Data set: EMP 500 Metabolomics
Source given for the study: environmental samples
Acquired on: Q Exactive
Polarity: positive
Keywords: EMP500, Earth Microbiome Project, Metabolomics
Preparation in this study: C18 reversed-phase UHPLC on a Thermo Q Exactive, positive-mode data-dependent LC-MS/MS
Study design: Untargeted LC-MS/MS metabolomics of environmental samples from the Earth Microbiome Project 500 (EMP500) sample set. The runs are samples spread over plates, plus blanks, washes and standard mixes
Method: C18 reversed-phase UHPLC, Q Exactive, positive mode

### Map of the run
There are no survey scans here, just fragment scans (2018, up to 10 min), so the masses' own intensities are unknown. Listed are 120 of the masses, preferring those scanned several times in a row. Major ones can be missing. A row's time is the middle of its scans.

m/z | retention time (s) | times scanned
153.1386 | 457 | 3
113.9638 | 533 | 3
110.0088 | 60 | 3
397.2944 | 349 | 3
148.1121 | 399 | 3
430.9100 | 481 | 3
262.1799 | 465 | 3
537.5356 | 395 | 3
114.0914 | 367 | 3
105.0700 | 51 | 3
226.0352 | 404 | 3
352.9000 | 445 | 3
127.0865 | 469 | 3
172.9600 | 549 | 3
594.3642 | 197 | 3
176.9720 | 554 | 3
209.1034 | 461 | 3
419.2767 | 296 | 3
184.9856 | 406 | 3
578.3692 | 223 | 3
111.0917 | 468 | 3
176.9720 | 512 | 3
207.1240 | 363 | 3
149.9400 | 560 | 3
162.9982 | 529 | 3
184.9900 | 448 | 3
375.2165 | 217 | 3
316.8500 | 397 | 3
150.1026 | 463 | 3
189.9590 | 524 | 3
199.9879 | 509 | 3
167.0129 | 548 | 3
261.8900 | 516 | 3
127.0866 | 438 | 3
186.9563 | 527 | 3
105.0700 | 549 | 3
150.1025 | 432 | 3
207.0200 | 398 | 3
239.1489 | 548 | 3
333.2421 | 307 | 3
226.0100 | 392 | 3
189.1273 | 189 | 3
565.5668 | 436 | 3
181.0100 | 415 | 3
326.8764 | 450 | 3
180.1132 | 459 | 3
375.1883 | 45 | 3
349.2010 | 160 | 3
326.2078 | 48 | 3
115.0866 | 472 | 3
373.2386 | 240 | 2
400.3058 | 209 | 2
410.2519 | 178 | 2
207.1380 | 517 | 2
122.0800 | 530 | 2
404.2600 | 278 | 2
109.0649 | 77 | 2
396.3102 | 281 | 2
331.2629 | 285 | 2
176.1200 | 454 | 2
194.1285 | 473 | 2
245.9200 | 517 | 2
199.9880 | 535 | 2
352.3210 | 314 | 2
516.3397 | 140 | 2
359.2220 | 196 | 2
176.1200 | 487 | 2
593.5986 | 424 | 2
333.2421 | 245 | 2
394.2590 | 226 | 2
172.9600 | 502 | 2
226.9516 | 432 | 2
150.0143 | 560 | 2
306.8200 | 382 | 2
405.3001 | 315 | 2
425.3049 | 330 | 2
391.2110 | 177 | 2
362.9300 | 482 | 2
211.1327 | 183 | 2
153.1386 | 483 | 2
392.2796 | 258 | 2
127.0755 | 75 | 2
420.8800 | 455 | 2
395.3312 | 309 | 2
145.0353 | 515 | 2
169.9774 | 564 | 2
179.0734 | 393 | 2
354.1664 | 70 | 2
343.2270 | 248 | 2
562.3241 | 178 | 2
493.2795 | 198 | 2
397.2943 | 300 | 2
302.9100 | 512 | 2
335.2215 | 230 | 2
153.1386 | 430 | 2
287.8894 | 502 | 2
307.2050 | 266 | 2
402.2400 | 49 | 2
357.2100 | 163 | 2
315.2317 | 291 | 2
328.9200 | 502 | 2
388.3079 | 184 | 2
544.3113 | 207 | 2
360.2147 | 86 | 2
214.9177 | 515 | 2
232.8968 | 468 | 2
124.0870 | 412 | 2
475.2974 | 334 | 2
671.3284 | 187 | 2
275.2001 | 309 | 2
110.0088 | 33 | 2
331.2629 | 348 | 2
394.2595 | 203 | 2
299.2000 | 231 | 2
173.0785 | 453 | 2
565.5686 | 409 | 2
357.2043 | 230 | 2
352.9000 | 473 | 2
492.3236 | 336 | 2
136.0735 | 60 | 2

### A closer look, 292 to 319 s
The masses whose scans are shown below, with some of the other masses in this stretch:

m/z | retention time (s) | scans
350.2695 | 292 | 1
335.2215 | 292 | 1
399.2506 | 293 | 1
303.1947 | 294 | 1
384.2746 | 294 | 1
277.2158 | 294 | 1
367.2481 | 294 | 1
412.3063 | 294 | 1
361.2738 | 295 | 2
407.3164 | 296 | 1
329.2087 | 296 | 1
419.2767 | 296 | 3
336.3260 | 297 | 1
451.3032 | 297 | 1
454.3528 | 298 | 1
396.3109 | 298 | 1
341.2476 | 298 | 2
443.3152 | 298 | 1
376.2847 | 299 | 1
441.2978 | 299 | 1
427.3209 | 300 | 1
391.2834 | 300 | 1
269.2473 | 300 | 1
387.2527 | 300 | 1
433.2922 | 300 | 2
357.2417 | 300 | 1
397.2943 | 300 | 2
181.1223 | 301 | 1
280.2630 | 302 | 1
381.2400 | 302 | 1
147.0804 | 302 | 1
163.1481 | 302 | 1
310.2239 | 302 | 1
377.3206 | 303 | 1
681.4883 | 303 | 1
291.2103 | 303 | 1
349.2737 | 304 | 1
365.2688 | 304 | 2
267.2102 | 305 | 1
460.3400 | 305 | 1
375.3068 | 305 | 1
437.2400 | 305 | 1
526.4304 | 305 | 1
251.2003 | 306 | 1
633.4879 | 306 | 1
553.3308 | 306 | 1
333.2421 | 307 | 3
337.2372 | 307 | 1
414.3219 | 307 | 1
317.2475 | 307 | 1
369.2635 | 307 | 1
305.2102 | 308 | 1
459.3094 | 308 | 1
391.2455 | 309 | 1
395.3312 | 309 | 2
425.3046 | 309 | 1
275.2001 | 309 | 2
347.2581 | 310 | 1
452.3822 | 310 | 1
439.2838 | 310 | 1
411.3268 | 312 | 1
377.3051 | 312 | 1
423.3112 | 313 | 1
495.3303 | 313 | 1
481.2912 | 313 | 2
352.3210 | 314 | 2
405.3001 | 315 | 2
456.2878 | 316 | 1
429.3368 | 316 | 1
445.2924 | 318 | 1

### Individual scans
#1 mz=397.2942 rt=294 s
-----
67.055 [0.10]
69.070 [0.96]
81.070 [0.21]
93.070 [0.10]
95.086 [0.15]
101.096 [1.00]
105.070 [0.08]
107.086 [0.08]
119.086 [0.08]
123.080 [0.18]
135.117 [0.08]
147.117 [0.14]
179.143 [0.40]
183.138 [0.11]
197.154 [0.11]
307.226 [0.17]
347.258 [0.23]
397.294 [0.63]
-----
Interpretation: Ion C23H41O5+, likely [M+H]+ of C23H40O5; structure open. Estimated probability 0.78.

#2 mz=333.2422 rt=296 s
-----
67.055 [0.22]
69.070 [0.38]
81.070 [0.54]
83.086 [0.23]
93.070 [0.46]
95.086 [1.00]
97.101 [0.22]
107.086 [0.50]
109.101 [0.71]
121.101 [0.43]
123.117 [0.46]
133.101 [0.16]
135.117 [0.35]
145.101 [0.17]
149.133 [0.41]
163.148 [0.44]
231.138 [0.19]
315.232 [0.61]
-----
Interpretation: Fragments: 109.101 C8H13+, 95.086 C7H11+. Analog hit: FA 20:3 | [M+H-H2O]+ | delta +43.9898 | +CO2. Ion formula C21H33O3+. Most simply a carboxyl group added, position undetermined. Treat the relationship as a lead only.

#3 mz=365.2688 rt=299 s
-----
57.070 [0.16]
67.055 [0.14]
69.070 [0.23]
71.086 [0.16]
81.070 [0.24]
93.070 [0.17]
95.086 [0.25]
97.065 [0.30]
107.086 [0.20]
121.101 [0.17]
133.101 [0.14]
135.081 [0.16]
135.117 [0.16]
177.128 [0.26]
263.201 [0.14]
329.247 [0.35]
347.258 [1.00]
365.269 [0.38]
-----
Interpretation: Assigned ions: 347.258 C22H35O3+, 329.247 C22H33O2+, 177.128 C12H17O+, 97.065 C6H9O+. Ion C22H37O4+, likely [M+H]+ of C22H36O4; structure open. Estimated probability 0.79.

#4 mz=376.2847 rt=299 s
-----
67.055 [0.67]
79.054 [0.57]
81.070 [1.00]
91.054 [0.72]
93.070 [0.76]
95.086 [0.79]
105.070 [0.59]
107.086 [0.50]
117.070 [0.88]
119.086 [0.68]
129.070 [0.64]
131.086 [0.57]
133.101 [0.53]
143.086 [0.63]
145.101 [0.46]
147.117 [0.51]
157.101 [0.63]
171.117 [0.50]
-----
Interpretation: Ion formula C23H38NO3+; adduct and structure open. Estimated probability 1.00. Class: Carboxylic acids and derivatives.

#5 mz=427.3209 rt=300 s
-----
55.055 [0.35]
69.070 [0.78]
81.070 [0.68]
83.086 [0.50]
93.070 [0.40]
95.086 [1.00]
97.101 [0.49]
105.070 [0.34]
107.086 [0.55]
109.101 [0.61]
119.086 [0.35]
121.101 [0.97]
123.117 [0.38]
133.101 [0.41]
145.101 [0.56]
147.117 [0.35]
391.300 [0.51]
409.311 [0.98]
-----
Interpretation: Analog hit: Ergosterol peroxide | CC(C)C(C)C=CC(C)C1CCC2C1(C)CCC1C23C=CC2(CC(O)CCC12C)OO3 | [M+H]+ | delta -2.0157 | -H2. That gives C28H42O3 ([M+H]+). The formula is firmer than the structure.

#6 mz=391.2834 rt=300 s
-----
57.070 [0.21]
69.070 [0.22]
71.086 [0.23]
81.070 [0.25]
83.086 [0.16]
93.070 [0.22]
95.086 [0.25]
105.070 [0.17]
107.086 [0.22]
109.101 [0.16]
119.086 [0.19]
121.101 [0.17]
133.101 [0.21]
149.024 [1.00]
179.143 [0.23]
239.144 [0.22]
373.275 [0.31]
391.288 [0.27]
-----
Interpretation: Best ion formula, uncertain: C24H39O4+. Estimated probability 0.86.

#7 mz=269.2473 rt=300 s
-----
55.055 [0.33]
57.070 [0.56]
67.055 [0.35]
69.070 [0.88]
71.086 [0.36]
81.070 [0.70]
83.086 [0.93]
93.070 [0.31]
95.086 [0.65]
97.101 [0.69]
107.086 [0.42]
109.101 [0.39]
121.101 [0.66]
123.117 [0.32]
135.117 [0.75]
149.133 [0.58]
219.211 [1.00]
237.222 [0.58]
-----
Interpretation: Ion formula C17H33O2+; adduct and structure open. Estimated probability 1.00. Class: Fatty Acyls.
Structure candidates for C17H34O3 [M+H-H2O]+, most likely first: methyl 7-hydroxyhexadecanoate, CCCCCCCCCC(O)CCCCCC(=O)OC (0.07) | methyl 10-hydroxyhexadecanoate, CCCCCCC(O)CCCCCCCCC(=O)OC (0.07) | methyl 8-hydroxyhexadecanoate, CCCCCCCCC(O)CCCCCCC(=O)OC (0.06) | methyl 6-hydroxyhexadecanoate, CCCCCCCCCCC(O)CCCCC(=O)OC (0.05) | methyl 9-hydroxyhexadecanoate, CCCCCCCC(O)CCCCCCCC(=O)OC (0.03) | other (0.72)

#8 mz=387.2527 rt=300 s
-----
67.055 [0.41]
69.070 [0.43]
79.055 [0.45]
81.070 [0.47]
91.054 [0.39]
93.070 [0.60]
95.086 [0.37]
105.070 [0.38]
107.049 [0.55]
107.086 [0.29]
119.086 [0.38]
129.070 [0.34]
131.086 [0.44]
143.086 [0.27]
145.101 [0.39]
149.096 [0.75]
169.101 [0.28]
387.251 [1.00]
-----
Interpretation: Fragments: 149.096 C10H13O+, 93.070 C7H9+. Ion C24H35O4+, likely [M+H]+ of C24H34O4; structure open. Estimated probability 0.81. Class: Fatty Acyls.

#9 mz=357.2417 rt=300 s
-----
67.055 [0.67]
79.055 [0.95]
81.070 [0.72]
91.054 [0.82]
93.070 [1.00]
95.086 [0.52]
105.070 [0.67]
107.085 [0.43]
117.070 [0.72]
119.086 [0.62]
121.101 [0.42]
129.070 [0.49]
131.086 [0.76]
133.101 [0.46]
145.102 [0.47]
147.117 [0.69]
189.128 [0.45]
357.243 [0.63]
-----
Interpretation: Ion formula C23H33O3+; adduct and structure open. Estimated probability 1.00.

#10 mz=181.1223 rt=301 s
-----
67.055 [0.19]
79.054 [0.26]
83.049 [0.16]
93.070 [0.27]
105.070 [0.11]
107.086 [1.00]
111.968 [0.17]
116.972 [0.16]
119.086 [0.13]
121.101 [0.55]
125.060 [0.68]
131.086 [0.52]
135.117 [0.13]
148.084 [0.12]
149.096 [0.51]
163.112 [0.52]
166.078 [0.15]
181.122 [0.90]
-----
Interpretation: Peaks explained: 163.112 C11H15O+, 125.060 C7H9O2+, 107.086 C8H11+. Ion formula C11H17O2+; adduct and structure open. Estimated probability 1.00.

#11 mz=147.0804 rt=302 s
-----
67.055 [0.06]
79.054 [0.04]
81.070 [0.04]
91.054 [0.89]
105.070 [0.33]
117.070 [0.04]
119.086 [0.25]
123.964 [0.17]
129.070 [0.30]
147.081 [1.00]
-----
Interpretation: Peaks explained: 129.070 C10H9+, 119.086 C9H11+, 105.070 C8H9+, 91.054 C7H7+, 79.054 C6H7+, 67.055 C5H7+. Ion formula C10H11O+; adduct and structure open. Estimated probability 1.00.

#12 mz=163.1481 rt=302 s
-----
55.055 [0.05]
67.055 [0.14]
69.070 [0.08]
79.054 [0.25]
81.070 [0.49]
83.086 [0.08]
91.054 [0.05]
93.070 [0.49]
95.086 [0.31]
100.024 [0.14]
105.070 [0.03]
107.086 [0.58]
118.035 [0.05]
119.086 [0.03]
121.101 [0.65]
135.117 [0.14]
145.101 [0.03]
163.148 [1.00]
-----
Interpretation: Fragment formulas: 135.117 C10H15+, 107.086 C8H11+, 95.086 C7H11+, 93.070 C7H9+, 81.070 C6H9+, 79.054 C6H7+. Ion formula C12H19+; adduct and structure open. Estimated probability 0.99.

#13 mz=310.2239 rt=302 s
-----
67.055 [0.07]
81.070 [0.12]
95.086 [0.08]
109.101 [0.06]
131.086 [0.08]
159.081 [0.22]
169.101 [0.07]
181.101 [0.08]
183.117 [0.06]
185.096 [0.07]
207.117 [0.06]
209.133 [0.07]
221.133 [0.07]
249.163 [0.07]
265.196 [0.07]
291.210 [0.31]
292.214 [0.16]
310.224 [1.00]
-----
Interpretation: Precursor loses H2O to 292.214. Fragments with one fitting formula: 109.101 C8H13+, 95.086 C7H11+, 81.070 C6H9+, 67.055 C5H7+. No formula scored well. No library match.

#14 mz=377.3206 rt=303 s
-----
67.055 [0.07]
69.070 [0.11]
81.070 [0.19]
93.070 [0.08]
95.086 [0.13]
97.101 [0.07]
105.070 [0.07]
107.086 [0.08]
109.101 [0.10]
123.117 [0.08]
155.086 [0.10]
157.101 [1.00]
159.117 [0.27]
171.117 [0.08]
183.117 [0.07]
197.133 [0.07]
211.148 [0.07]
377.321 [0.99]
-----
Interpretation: Ion formula C28H41+; adduct and structure open. Estimated probability 0.93. Class: Steroids and steroid derivatives.

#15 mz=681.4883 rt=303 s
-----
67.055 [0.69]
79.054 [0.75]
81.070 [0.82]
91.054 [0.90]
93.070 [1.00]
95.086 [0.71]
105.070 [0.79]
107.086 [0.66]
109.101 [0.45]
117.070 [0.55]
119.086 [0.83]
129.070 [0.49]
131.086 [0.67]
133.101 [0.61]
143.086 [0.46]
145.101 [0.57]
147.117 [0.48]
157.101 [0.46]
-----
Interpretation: Fragments with one fitting formula: 119.086 C9H11+, 105.070 C8H9+, 93.070 C7H9+, 91.054 C7H7+, 81.070 C6H9+. Commonly read as 91.054 (benzyl or tropylium), though other structures fit. Ranked ion formulas (unconfirmed): C46H65O4+, score 0.41. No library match.

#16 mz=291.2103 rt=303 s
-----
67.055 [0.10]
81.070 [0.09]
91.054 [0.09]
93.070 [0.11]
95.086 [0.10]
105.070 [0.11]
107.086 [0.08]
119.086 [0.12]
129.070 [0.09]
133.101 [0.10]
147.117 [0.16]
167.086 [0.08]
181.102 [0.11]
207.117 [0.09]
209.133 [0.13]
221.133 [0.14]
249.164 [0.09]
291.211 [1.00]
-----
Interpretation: Precursor loses C3H6 to 249.164. Best ion formula, uncertain: C22H27+. Estimated probability 0.78.

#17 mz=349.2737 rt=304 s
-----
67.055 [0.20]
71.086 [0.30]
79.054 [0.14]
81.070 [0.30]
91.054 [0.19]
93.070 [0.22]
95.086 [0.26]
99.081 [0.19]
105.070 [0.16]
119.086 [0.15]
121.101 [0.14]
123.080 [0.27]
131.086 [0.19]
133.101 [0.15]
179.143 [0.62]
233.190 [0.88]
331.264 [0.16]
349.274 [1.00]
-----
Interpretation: Peaks explained: 233.190 C16H25O+, 179.143 C12H19O+. Ion formula C22H37O3+; adduct and structure open. Estimated probability 1.00.

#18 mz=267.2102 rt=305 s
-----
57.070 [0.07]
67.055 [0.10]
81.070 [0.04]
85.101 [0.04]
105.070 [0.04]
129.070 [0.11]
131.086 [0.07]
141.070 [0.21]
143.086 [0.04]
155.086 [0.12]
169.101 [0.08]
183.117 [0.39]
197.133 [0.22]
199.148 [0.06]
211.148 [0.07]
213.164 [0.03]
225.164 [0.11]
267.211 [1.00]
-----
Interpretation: Fragment formulas: 197.133 C15H17+, 183.117 C14H15+. Ion formula C20H27+; adduct and structure open. Estimated probability 0.97.
Structure candidates for C20H28O [M+H-H2O]+, most likely first: Dehydroabietal, CC(C)c1ccc2c(c1)CCC1C(C)(C=O)CCCC21C (0.11) | other (0.89)

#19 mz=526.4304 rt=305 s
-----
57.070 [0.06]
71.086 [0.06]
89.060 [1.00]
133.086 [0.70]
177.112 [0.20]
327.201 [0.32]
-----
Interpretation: Fragment formulas: 327.201 C14H31O8+, 71.086 C5H11+. Ion C27H60NO8+, likely [M+NH4]+ of C27H56O8; structure open. Estimated probability 0.97. Class: Organooxygen compounds.
Structure candidates for C27H56O8 [M+NH4]+, most likely first: CCCCCCCCCCCCCOCCOCCOCCOCCOCCOCCOCCO (0.19) | CCCCCCCCCCCC(C)OCCOCCOCCOCCOCCOCCOCCO (in silico) (0.10) | other (0.71)

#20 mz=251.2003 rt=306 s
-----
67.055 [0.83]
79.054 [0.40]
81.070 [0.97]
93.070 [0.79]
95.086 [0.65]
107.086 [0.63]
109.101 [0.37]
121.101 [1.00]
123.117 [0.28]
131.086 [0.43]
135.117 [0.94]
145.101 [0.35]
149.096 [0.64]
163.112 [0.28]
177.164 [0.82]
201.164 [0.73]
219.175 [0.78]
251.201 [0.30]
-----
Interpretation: Ion formula C16H27O2+; adduct and structure open. Estimated probability 1.00. Class: Fatty Acyls.

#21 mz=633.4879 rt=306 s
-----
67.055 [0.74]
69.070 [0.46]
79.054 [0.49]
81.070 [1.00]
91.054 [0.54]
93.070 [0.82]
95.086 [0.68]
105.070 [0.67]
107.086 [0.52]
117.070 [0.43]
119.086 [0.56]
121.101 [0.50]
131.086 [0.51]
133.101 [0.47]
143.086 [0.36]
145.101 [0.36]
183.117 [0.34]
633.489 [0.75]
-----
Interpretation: Best ion formula, uncertain: C42H65O4+. Estimated probability 0.59.

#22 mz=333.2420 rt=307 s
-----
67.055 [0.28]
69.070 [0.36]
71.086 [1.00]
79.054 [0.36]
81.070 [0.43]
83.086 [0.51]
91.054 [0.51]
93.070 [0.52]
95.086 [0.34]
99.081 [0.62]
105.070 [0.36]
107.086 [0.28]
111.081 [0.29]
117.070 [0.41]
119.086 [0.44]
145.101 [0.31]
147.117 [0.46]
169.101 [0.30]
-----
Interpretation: Fragments: 99.081 C6H11O+, 93.070 C7H9+, 83.086 C6H11+, 71.086 C5H11+. Ion formula C21H33O3+; adduct and structure open. Estimated probability 1.00.

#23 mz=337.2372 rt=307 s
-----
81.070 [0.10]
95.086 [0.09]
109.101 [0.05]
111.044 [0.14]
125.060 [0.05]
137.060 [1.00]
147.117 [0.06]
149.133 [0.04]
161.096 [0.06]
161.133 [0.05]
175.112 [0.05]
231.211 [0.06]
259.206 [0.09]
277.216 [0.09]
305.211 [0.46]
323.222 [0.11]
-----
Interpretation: Fragment formulas: 323.222 C19H31O4+, 305.211 C19H29O3+, 137.060 C8H9O2+, 111.044 C6H7O2+. Ion C20H33O4+, likely [M+H]+ of C20H32O4; structure open. Estimated probability 0.91.

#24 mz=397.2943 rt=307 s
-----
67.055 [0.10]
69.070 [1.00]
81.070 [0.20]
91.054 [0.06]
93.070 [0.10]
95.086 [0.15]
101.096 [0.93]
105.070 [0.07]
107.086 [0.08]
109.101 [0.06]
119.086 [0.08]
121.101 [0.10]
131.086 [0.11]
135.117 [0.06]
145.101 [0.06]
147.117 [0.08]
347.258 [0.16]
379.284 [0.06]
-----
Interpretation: Assigned ions: 101.096 C6H13O+, 69.070 C5H9+. Ion C23H41O5+, likely [M+H]+ of C23H40O5; structure open. Estimated probability 0.78.

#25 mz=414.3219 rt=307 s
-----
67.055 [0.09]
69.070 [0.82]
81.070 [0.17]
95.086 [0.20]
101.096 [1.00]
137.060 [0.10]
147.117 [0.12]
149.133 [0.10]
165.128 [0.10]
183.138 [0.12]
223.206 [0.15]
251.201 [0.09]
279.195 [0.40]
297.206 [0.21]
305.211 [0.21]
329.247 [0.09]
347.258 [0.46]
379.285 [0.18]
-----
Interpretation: Ion C23H44NO5+, likely [M+NH4]+ of C23H40O5; structure open. Estimated probability 0.94.

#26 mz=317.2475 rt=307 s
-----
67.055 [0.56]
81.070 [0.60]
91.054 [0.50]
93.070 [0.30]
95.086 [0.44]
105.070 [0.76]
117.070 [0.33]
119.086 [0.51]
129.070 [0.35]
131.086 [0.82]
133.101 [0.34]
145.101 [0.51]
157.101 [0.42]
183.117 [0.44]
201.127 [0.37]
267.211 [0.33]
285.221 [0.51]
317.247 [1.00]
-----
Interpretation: Ion formula C21H33O2+; adduct and structure open. Estimated probability 1.00.

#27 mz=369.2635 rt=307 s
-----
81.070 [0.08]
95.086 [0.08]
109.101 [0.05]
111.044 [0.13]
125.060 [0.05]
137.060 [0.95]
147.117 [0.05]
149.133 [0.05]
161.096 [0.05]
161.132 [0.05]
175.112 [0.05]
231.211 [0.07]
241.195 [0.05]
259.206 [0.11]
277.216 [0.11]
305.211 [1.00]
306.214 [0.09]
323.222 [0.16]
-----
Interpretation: Peaks explained: 323.222 C19H31O4+, 305.211 C19H29O3+, 277.216 C18H29O2+, 259.206 C18H27O+, 137.060 C8H9O2+, 111.044 C6H7O2+. Ion C21H37O5+, likely [M+H]+ of C21H36O5; structure open. Estimated probability 0.94.

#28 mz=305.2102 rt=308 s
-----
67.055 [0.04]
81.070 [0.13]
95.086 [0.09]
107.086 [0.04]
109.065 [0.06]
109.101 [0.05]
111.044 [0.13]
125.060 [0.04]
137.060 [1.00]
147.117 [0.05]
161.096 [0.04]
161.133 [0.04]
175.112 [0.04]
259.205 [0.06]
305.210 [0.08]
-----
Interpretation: Assigned product ions: 137.060 C8H9O2+, 81.070 C6H9+. Ion formula C19H29O3+; adduct and structure open. Estimated probability 0.98.

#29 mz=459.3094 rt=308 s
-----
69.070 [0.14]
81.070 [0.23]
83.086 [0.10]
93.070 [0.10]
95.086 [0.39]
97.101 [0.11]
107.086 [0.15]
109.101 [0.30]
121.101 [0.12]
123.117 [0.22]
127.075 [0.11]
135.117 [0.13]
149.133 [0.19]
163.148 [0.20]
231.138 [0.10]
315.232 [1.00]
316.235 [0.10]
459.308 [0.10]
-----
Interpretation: [M+H]+ of C28H42O5; a weak lead is Chaxine B, CC(C)C(C)C=CC(C)C1CCC2C(=CC(=O)OC3(C)CCC(O)CC3=O)C(=O)CCC21C or something close to it. Estimated probability 0.50.
Structure candidates for C28H42O5 [M+H]+, most likely first: Chaxine B, CC(C)C(C)C=CC(C)C1CCC2C(=CC(=O)OC3(C)CCC(O)CC3=O)C(=O)CCC21C (0.41) | CC(C)C(C)C=CC(C)C1CCC2C(=CC(=O)OC3CCC(C)(O)C(=O)C3)C(=O)CCC21C (0.16) | other (0.43)

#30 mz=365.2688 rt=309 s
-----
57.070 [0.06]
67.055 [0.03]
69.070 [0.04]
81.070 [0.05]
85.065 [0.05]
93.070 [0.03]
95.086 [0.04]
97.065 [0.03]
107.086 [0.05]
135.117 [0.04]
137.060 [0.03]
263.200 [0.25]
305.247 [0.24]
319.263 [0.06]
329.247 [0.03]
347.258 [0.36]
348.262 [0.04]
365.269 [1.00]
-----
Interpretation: Ion formula C22H37O4+; adduct and structure open. Estimated probability 1.00.

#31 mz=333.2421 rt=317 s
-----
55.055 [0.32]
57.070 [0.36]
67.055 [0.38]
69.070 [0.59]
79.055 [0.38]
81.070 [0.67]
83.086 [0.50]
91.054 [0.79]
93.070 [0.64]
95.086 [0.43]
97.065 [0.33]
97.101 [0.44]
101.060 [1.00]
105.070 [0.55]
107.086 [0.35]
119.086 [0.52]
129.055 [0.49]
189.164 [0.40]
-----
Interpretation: Ion formula C21H33O3+; adduct and structure open. Estimated probability 0.99.

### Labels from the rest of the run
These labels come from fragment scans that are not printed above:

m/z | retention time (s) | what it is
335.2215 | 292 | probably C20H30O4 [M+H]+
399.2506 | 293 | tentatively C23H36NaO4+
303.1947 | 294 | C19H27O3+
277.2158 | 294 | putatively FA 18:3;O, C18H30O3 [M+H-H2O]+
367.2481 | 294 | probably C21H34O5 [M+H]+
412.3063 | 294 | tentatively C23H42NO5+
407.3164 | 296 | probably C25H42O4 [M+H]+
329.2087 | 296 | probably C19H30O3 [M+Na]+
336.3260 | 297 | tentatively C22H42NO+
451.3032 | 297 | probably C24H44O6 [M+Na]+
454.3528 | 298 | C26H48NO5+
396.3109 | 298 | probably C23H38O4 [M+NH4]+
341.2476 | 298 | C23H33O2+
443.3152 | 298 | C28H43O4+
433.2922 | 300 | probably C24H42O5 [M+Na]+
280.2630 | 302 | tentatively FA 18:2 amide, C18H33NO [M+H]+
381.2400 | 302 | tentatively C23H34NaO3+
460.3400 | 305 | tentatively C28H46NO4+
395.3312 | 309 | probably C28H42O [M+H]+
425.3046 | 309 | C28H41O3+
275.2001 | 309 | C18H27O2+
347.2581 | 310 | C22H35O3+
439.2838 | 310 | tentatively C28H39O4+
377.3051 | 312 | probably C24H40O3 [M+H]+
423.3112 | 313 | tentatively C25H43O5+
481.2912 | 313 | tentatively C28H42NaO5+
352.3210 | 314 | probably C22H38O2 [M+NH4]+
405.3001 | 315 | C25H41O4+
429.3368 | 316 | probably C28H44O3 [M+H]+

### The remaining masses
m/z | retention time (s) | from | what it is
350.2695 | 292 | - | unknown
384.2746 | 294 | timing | probably [M+NH4]+ of the molecule that gives 367.2481 (C21H34O5)
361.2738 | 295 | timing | probably [M+H-H2O]+ of the molecule that gives 396.3109 (C23H38O4)
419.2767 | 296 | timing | probably [M+Na]+ of the molecule that gives 397.2943 (C23H40O5)
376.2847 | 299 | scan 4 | C23H38NO3+
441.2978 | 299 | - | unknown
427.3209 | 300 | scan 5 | probably C28H42O3 [M+H]+
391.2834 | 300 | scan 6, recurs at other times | tentatively C24H39O4+ (perhaps background, or a peak's tail)
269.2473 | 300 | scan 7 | C17H33O2+
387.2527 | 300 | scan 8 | probably C24H34O4 [M+H]+
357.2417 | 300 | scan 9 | C23H33O3+
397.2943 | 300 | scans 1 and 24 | probably C23H40O5 [M+H]+
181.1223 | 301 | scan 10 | C11H17O2+
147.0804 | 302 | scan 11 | C10H11O+
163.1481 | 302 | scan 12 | C12H19+
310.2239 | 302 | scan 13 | unknown
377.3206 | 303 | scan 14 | C28H41+
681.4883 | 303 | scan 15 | unknown
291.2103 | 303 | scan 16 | tentatively C22H27+
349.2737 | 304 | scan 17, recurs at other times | C22H37O3+ (perhaps background, or a peak's tail)
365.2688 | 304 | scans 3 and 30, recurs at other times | probably C22H36O4 [M+H]+ (perhaps background, or a peak's tail)
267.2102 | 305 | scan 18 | C20H27+
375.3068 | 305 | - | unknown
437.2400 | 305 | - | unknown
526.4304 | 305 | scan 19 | probably C27H56O8 [M+NH4]+
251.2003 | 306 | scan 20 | C16H27O2+
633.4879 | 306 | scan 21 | tentatively C42H65O4+
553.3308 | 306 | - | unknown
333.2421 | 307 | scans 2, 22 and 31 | C21H33O3+
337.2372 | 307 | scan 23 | probably C20H32O4 [M+H]+
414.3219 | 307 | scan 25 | probably C23H40O5 [M+NH4]+
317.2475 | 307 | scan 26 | C21H33O2+
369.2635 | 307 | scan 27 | probably C21H36O5 [M+H]+
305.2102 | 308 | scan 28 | C19H29O3+
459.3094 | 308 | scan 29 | tentatively Chaxine B or an isomer, C28H42O5 [M+H]+
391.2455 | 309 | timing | probably [M+Na]+ of the molecule that gives 369.2635 (C21H36O5)
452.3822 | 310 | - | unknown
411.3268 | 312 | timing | probably [M+H-H2O]+ of the molecule that gives 429.3368 (C28H44O3)
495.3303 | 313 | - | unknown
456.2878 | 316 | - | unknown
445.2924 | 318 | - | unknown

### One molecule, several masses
- At 294 s, 2 masses probably come from one molecule, C21H34O5: 367.2481 [M+H]+ and 384.2746 [M+NH4]+.
- At 298 s, 2 masses probably come from one molecule, C23H38O4: 396.3109 [M+NH4]+ and 361.2738 [M+H-H2O]+.
- At 300 s, 2 masses probably come from one molecule, C23H40O5: 397.2943 [M+H]+ and 419.2767 [M+Na]+.
- At 307 s, 2 masses probably come from one molecule, C21H36O5: 369.2635 [M+H]+ and 391.2455 [M+Na]+.
- At 316 s, 2 masses probably come from one molecule, C28H44O3: 429.3368 [M+H]+ and 411.3268 [M+H-H2O]+.